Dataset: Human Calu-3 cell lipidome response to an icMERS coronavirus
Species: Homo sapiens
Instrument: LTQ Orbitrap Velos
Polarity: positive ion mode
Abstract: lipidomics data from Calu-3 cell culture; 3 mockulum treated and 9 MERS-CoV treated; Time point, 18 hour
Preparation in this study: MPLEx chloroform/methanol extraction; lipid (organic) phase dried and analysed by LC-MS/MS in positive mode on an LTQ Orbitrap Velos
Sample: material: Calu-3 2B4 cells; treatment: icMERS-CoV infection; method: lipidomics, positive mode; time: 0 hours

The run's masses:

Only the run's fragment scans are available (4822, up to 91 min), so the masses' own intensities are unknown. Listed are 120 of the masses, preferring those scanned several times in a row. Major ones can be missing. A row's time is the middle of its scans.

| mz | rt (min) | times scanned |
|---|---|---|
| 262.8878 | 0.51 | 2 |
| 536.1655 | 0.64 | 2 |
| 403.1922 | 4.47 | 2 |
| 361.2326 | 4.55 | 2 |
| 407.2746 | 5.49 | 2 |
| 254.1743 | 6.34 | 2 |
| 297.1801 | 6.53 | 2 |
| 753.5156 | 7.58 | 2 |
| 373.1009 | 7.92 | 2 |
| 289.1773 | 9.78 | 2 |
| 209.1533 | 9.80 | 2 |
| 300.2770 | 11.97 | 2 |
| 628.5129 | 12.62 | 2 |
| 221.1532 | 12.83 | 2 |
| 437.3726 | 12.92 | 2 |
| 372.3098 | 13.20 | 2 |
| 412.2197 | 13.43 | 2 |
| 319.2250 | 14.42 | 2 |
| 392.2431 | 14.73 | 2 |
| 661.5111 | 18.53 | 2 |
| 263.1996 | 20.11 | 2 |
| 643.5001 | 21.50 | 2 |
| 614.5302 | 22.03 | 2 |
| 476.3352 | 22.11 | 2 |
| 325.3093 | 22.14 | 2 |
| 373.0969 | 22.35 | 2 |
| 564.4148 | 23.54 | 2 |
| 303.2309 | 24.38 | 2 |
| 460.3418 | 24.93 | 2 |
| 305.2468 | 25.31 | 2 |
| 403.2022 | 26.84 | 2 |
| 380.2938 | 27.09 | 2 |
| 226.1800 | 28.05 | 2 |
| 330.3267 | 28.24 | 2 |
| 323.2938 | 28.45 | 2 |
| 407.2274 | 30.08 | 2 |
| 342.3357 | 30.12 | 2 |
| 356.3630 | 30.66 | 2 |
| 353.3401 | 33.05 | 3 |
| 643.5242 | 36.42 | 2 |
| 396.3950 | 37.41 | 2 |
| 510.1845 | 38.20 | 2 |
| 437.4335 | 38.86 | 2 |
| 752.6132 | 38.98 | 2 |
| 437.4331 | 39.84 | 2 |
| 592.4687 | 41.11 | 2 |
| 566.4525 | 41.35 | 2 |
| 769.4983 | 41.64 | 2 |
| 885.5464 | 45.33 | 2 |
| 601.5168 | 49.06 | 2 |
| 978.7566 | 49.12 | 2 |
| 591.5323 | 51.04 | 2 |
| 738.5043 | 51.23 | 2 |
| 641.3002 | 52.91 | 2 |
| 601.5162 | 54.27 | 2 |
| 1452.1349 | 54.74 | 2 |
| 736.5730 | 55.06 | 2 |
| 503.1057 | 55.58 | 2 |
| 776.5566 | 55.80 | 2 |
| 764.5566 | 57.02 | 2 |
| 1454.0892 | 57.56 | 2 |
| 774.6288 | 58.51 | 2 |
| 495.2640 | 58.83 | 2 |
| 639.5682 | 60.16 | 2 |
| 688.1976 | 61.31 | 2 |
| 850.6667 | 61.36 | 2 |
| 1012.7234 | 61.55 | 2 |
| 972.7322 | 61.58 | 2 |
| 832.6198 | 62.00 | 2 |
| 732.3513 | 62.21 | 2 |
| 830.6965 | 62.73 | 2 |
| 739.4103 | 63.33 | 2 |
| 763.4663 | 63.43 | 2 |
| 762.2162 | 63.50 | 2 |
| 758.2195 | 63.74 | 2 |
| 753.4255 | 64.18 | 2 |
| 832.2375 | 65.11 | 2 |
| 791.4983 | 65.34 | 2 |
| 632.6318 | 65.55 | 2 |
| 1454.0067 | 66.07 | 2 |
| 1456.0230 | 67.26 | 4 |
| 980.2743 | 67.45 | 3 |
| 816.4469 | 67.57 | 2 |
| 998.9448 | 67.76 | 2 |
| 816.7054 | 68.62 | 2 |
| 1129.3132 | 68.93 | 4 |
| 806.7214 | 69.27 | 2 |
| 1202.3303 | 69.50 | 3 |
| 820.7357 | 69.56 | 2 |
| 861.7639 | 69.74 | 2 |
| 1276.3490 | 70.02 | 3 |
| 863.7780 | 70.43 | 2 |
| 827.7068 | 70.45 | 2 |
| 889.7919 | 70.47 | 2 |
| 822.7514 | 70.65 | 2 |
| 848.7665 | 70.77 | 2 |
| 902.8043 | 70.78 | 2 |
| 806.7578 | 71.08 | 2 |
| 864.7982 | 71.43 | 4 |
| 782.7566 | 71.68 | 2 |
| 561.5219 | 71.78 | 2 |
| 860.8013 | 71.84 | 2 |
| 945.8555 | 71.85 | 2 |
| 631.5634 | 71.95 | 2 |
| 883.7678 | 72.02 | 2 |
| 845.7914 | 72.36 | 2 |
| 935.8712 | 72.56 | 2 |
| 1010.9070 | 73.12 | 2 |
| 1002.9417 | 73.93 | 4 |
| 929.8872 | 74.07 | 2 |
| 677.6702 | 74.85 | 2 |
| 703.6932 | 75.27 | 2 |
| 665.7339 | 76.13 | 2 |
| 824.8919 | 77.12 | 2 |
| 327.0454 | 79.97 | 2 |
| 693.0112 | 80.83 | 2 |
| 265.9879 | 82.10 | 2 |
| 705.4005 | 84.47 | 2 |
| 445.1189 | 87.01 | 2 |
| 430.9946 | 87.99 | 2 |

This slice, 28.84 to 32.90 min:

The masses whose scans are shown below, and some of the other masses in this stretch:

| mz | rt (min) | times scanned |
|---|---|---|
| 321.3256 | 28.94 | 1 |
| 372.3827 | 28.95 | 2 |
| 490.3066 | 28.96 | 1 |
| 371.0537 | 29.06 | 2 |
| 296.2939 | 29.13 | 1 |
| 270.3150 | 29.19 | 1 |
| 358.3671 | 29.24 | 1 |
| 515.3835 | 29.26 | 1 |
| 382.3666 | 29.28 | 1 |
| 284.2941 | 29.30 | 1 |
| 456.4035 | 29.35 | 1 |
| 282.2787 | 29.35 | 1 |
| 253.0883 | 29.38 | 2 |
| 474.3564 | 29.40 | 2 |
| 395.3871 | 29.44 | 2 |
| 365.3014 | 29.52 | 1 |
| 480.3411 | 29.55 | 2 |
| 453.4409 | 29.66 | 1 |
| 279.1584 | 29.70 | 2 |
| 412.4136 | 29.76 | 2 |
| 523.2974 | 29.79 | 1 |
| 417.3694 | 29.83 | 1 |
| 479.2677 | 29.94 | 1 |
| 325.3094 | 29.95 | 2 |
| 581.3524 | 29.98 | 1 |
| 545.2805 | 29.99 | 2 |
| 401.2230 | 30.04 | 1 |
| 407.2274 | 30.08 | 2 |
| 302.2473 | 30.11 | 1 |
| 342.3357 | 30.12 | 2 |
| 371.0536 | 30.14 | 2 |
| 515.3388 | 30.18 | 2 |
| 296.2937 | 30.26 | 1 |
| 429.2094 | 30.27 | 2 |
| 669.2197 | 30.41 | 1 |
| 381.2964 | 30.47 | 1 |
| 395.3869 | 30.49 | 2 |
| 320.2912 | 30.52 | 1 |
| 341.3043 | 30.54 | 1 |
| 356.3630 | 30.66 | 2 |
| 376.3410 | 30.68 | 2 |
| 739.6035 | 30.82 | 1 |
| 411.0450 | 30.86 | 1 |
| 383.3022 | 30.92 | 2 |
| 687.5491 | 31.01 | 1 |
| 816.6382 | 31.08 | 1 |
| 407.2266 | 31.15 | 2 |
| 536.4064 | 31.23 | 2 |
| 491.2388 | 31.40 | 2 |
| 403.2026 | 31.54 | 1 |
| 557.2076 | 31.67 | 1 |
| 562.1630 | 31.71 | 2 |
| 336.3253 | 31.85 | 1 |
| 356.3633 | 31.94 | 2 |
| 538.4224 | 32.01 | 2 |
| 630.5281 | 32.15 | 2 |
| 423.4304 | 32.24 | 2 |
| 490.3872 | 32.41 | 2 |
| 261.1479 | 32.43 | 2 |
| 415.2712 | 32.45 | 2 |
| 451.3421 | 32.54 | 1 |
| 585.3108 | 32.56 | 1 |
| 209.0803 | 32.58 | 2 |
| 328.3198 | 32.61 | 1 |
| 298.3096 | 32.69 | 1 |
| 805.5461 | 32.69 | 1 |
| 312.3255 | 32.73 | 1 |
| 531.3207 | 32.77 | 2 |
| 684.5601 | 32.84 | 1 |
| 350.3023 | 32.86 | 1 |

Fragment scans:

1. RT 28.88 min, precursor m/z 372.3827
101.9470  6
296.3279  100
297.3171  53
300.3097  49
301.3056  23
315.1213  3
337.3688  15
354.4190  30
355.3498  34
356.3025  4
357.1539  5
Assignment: The ion is C23H50NO2+. This scan alone may not settle the call.

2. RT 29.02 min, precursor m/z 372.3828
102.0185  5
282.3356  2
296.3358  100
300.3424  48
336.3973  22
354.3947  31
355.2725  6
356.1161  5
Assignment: Tentative composition C23H50NO2+. This scan alone may not settle the call. Some main peaks are unassigned, so the spectrum may be mixed.

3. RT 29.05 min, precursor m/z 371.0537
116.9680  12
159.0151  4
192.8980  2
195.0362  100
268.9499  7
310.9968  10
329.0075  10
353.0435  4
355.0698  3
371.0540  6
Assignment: Likely metal adduct ion. This scan alone may not settle the call.

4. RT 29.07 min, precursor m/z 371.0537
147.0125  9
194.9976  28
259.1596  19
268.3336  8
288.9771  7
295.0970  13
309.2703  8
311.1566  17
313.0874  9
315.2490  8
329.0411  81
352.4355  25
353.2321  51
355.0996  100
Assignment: Likely metal adduct ion. This scan alone may not settle the call.

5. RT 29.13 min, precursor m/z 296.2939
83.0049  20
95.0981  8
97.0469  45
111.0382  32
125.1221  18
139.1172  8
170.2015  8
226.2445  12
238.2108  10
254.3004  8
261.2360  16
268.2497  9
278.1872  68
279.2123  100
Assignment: The ion is C19H38NO+. This scan alone may not settle the call. Some main peaks are unassigned, so the spectrum may be mixed.

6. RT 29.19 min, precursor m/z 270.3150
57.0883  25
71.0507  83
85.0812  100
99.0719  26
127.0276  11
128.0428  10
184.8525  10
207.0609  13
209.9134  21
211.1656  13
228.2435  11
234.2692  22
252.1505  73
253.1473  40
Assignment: Tentative composition C18H40N+. Some main peaks are unassigned, so the spectrum may be mixed.

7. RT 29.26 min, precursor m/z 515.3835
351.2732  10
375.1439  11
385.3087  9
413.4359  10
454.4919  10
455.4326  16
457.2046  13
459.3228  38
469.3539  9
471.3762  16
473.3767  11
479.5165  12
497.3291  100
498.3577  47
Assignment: Mass differences fit NH3 to 498.3577, C4H8 to 459.3228. No confident formula. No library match.

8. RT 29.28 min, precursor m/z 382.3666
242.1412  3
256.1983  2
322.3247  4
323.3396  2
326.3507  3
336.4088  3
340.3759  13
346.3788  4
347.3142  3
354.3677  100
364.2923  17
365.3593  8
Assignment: Tentative composition C24H48NO2+.

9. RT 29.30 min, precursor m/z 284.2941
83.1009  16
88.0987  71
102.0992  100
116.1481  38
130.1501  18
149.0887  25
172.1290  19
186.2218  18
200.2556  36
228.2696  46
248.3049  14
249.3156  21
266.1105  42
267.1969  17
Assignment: Tentative composition C18H38NO+.

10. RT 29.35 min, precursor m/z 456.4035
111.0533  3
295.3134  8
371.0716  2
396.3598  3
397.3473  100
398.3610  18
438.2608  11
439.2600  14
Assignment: Tentative composition C27H54NO4+. Some main peaks are unassigned, so the spectrum may be mixed.

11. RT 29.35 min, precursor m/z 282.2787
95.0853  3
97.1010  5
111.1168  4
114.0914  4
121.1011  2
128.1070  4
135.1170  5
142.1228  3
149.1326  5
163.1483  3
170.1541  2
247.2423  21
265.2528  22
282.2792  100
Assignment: Tentatively the lipid FA 18:1 amide (C18H35NO, [M+H]+).
Assigned peaks: m/z 282.2792 C18H36NO+ (precursor); m/z 265.2528 C18H33O+ loss of NH3; m/z 247.2423 C18H31+ loss of H2O + NH3; m/z 170.1541 C10H20NO+ loss of C8H16; m/z 149.1326 C11H17+; m/z 142.1228 C8H16NO+ loss of C10H20; m/z 135.1170 C10H15+; m/z 128.1070 C7H14NO+ loss of C11H22; m/z 121.1011 C9H13+; m/z 114.0914 C6H12NO+ loss of C12H24; m/z 111.1168 C8H15+ loss of C10H21NO; m/z 97.1010 C7H13+ loss of C11H23NO; m/z 95.0853 C7H11+ loss of C11H25NO

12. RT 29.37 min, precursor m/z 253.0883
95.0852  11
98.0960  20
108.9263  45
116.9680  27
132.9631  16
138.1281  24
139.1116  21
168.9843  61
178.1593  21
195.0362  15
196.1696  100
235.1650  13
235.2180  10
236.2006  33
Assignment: Low-mass fragments fit 95.0852 C7H11+. No confident formula. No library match.

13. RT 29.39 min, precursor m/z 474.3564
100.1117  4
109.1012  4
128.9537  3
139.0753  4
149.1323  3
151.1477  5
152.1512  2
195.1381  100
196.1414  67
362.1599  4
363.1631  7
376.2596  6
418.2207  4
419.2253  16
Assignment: Tentative composition C29H48NO4+. This scan alone may not settle the call.
Assigned peaks: m/z 195.1381 C12H19O2+; m/z 151.1477 C11H19+

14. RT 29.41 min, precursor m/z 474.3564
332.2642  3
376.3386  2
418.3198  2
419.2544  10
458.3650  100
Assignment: Tentative composition C29H48NO4+. This scan alone may not settle the call.

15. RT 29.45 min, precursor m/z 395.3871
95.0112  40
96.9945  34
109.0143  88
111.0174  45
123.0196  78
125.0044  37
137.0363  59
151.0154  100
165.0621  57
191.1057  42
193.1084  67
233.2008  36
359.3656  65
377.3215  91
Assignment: The ion is C26H51O2+. This scan alone may not settle the call. Some main peaks are unassigned, so the spectrum may be mixed.

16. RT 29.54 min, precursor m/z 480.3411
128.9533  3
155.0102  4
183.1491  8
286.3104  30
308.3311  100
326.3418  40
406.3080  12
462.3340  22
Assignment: Probably LPE O-19:1, C24H50NO6P, as [M+H]+.
Assigned peaks: m/z 462.3340 C24H49NO5P+ loss of H2O; m/z 406.3080 C21H45NO4P+ loss of C3H6O2; m/z 326.3418 C21H44NO+ loss of C3H7O5P; m/z 308.3311 C21H42N+ loss of C3H9O6P; m/z 286.3104 C18H40NO+ loss of C6H11O5P

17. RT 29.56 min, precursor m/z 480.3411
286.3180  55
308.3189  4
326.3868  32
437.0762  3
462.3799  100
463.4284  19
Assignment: The ion is C24H51NO6P+. This scan alone may not settle the call. Some main peaks are unassigned, so the spectrum may be mixed.

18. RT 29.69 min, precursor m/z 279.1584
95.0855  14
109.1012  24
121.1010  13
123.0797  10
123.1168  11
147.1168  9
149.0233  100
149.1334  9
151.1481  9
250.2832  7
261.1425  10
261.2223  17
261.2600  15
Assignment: Ion C16H23O4+, likely [M+H]+ of C16H22O4; structure open. Likely class: Benzene and substituted derivatives.
Candidates for C16H22O4 [M+H]+, with the chance of each: Dibutyl phthalate, CCCCOC(=O)c1ccccc1C(=O)OCCCC: 0.20; Diisobutyl phthalate, CC(C)COC(=O)c1ccccc1C(=O)OCC(C)C: 0.11; MEHP, CCCCC(CC)COC(=O)c1ccccc1C(=O)O: 0.06; Octyl hydrogen phthalate, CCCCCCCCOC(=O)c1ccccc1C(=O)O: 0.04; other: 0.59
Assigned peaks: m/z 151.1481 C11H19+ loss of C5H4O4; m/z 149.1334 C11H17+ loss of C5H6O4; m/z 149.0233 C8H5O3+ loss of C8H18O; m/z 147.1168 C11H15+ loss of C5H8O4; m/z 123.1168 C9H15+ loss of C7H8O4; m/z 123.0797 C8H11O+ loss of C8H12O3; m/z 121.1010 C9H13+ loss of C7H10O4; m/z 109.1012 C8H13+ loss of C8H10O4; m/z 95.0855 C7H11+ loss of C9H12O4

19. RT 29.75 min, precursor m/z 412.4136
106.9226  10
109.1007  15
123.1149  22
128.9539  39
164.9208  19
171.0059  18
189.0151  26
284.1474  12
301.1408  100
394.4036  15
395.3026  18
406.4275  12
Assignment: Tentative composition C26H54NO2+. This scan alone may not settle the call. Some main peaks are unassigned, so the spectrum may be mixed.

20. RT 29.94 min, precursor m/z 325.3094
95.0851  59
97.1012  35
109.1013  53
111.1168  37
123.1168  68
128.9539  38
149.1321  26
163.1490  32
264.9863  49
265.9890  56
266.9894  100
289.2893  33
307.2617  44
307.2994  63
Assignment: Tentative composition C21H41O2+.

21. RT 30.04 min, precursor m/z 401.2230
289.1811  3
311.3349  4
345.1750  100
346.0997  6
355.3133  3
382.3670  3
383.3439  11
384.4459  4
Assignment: Formula candidates: C24H34O3P+, score 0.09. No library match.

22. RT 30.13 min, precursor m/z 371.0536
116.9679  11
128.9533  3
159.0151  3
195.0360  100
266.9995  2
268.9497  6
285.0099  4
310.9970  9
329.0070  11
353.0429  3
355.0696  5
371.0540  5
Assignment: Likely metal adduct ion. This scan alone may not settle the call.

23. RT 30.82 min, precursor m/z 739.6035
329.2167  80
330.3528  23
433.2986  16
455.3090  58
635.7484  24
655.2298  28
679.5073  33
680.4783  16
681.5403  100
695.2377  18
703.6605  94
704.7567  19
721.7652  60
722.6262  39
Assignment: Tentative composition C42H84NaO8+. This ion alone may not settle the call. Some main peaks are unassigned, so the spectrum may be mixed.

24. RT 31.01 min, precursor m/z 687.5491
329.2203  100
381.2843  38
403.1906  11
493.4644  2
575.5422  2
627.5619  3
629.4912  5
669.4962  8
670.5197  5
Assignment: Formula candidates: C38H75N2O8+, score 0.80. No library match.

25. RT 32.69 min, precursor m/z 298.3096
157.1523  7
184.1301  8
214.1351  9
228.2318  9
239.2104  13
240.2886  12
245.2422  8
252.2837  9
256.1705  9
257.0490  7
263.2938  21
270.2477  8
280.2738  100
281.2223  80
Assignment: Tentative composition C19H40NO+.

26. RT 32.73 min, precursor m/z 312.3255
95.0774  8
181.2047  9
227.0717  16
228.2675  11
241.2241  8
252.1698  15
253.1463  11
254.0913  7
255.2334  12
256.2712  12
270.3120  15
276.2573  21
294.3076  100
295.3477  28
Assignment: Tentative composition C20H42NO+. This scan alone may not settle the call. Some main peaks are unassigned, so the spectrum may be mixed.

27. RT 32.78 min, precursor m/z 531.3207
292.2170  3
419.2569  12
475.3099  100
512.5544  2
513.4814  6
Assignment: Formula candidates: C33H43N2O4+, score 0.16. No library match.

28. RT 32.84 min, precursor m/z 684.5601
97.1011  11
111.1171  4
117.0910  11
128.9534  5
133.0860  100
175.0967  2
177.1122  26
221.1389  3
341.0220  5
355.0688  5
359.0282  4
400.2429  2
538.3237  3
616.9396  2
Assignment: Tentatively CCCCCCCCCCCCCCCCCCOCCOCCOCCOCCOCCOCCOCCOCCOCCO or a related isomer (C36H74O10, [M+NH4]+). Likely class: Organooxygen compounds.
Assigned peaks: m/z 117.0910 C6H13O2+; m/z 111.1171 C8H15+; m/z 97.1011 C7H13+

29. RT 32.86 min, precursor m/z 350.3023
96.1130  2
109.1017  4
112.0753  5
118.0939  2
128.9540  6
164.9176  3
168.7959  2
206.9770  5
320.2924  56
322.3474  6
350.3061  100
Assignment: Mass differences fit CH2O to 320.2924. Low-mass fragments fit 109.1017 C8H13+. No confident formula. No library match.

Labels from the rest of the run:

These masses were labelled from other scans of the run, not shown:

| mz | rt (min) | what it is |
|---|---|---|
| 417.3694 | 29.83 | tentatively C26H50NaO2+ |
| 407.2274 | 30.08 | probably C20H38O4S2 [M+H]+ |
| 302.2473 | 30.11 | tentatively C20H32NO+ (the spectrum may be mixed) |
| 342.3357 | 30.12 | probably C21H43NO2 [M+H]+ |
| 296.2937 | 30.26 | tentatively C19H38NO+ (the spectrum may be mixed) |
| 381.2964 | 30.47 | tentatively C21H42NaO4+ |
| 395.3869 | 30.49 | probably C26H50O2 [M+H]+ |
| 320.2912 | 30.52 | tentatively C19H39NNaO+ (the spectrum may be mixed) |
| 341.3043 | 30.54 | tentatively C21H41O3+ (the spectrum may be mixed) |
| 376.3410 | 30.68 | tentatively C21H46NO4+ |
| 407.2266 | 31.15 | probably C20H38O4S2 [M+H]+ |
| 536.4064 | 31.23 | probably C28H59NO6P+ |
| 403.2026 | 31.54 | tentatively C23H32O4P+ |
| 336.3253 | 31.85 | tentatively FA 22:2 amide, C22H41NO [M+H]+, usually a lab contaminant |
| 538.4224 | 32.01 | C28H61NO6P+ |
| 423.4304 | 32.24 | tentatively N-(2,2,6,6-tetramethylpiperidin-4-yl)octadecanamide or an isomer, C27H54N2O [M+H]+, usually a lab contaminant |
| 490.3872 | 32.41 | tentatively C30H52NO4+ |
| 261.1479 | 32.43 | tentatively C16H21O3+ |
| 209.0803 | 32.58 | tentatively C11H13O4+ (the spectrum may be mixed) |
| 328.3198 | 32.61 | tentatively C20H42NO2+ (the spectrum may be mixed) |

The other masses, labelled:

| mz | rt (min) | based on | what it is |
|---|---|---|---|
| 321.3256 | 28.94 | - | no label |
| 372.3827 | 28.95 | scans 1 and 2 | probably C23H50NO2+ |
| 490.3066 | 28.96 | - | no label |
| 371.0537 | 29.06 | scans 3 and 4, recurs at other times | probably a metal adduct ion (perhaps background, or a peak's tail) |
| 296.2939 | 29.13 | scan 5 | probably C19H38NO+ (the spectrum may be mixed) |
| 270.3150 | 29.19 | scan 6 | tentatively C18H40N+ (the spectrum may be mixed) |
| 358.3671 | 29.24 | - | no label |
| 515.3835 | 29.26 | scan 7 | no label |
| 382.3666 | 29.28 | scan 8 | tentatively C24H48NO2+ |
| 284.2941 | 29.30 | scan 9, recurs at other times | tentatively C18H38NO+ (perhaps background, or a peak's tail) |
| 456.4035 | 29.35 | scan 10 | tentatively C27H54NO4+ (the spectrum may be mixed) |
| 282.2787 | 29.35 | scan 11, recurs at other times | tentatively FA 18:1 amide, C18H35NO [M+H]+, usually a lab contaminant (perhaps background, or a peak's tail) |
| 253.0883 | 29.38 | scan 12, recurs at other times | no label (perhaps background, or a peak's tail) |
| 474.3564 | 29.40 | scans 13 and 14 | tentatively C29H48NO4+ |
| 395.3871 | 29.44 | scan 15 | probably C26H51O2+ (the spectrum may be mixed) |
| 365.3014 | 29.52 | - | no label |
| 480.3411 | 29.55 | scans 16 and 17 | likely LPE O-19:1, C24H50NO6P [M+H]+ |
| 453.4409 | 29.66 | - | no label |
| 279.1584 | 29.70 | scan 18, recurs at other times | probably C16H22O4 [M+H]+ (perhaps background, or a peak's tail) |
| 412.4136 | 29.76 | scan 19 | tentatively C26H54NO2+ (the spectrum may be mixed) |
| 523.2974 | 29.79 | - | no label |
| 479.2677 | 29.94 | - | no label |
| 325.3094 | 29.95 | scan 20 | tentatively C21H41O2+ |
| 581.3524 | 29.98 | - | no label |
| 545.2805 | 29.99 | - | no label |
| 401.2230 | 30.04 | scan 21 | no label |
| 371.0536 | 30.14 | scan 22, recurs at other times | probably a metal adduct ion (perhaps background, or a peak's tail) |
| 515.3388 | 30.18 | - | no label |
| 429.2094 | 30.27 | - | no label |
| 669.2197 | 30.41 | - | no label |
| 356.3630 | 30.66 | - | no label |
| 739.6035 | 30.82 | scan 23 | tentatively C42H84NaO8+ (the spectrum may be mixed) |
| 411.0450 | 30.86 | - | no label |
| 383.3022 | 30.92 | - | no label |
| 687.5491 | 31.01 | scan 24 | no label |
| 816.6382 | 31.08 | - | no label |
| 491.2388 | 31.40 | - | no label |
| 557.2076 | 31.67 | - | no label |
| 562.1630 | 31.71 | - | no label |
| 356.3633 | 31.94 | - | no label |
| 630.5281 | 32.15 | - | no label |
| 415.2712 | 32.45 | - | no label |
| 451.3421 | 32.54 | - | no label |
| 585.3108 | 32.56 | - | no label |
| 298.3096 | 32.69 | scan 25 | tentatively C19H40NO+ |
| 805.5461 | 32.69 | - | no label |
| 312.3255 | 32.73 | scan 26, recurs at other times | tentatively C20H42NO+ (the spectrum may be mixed) (perhaps background, or a peak's tail) |
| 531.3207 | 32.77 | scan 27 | no label |
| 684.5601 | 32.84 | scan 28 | tentatively CCCCCCCCCCCCCCCCCCOCCOCCOCCOCCOCCOCCOCCOCCOCCO or an isomer, C36H74O10 [M+NH4]+, usually a lab contaminant |
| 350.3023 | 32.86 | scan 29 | no label |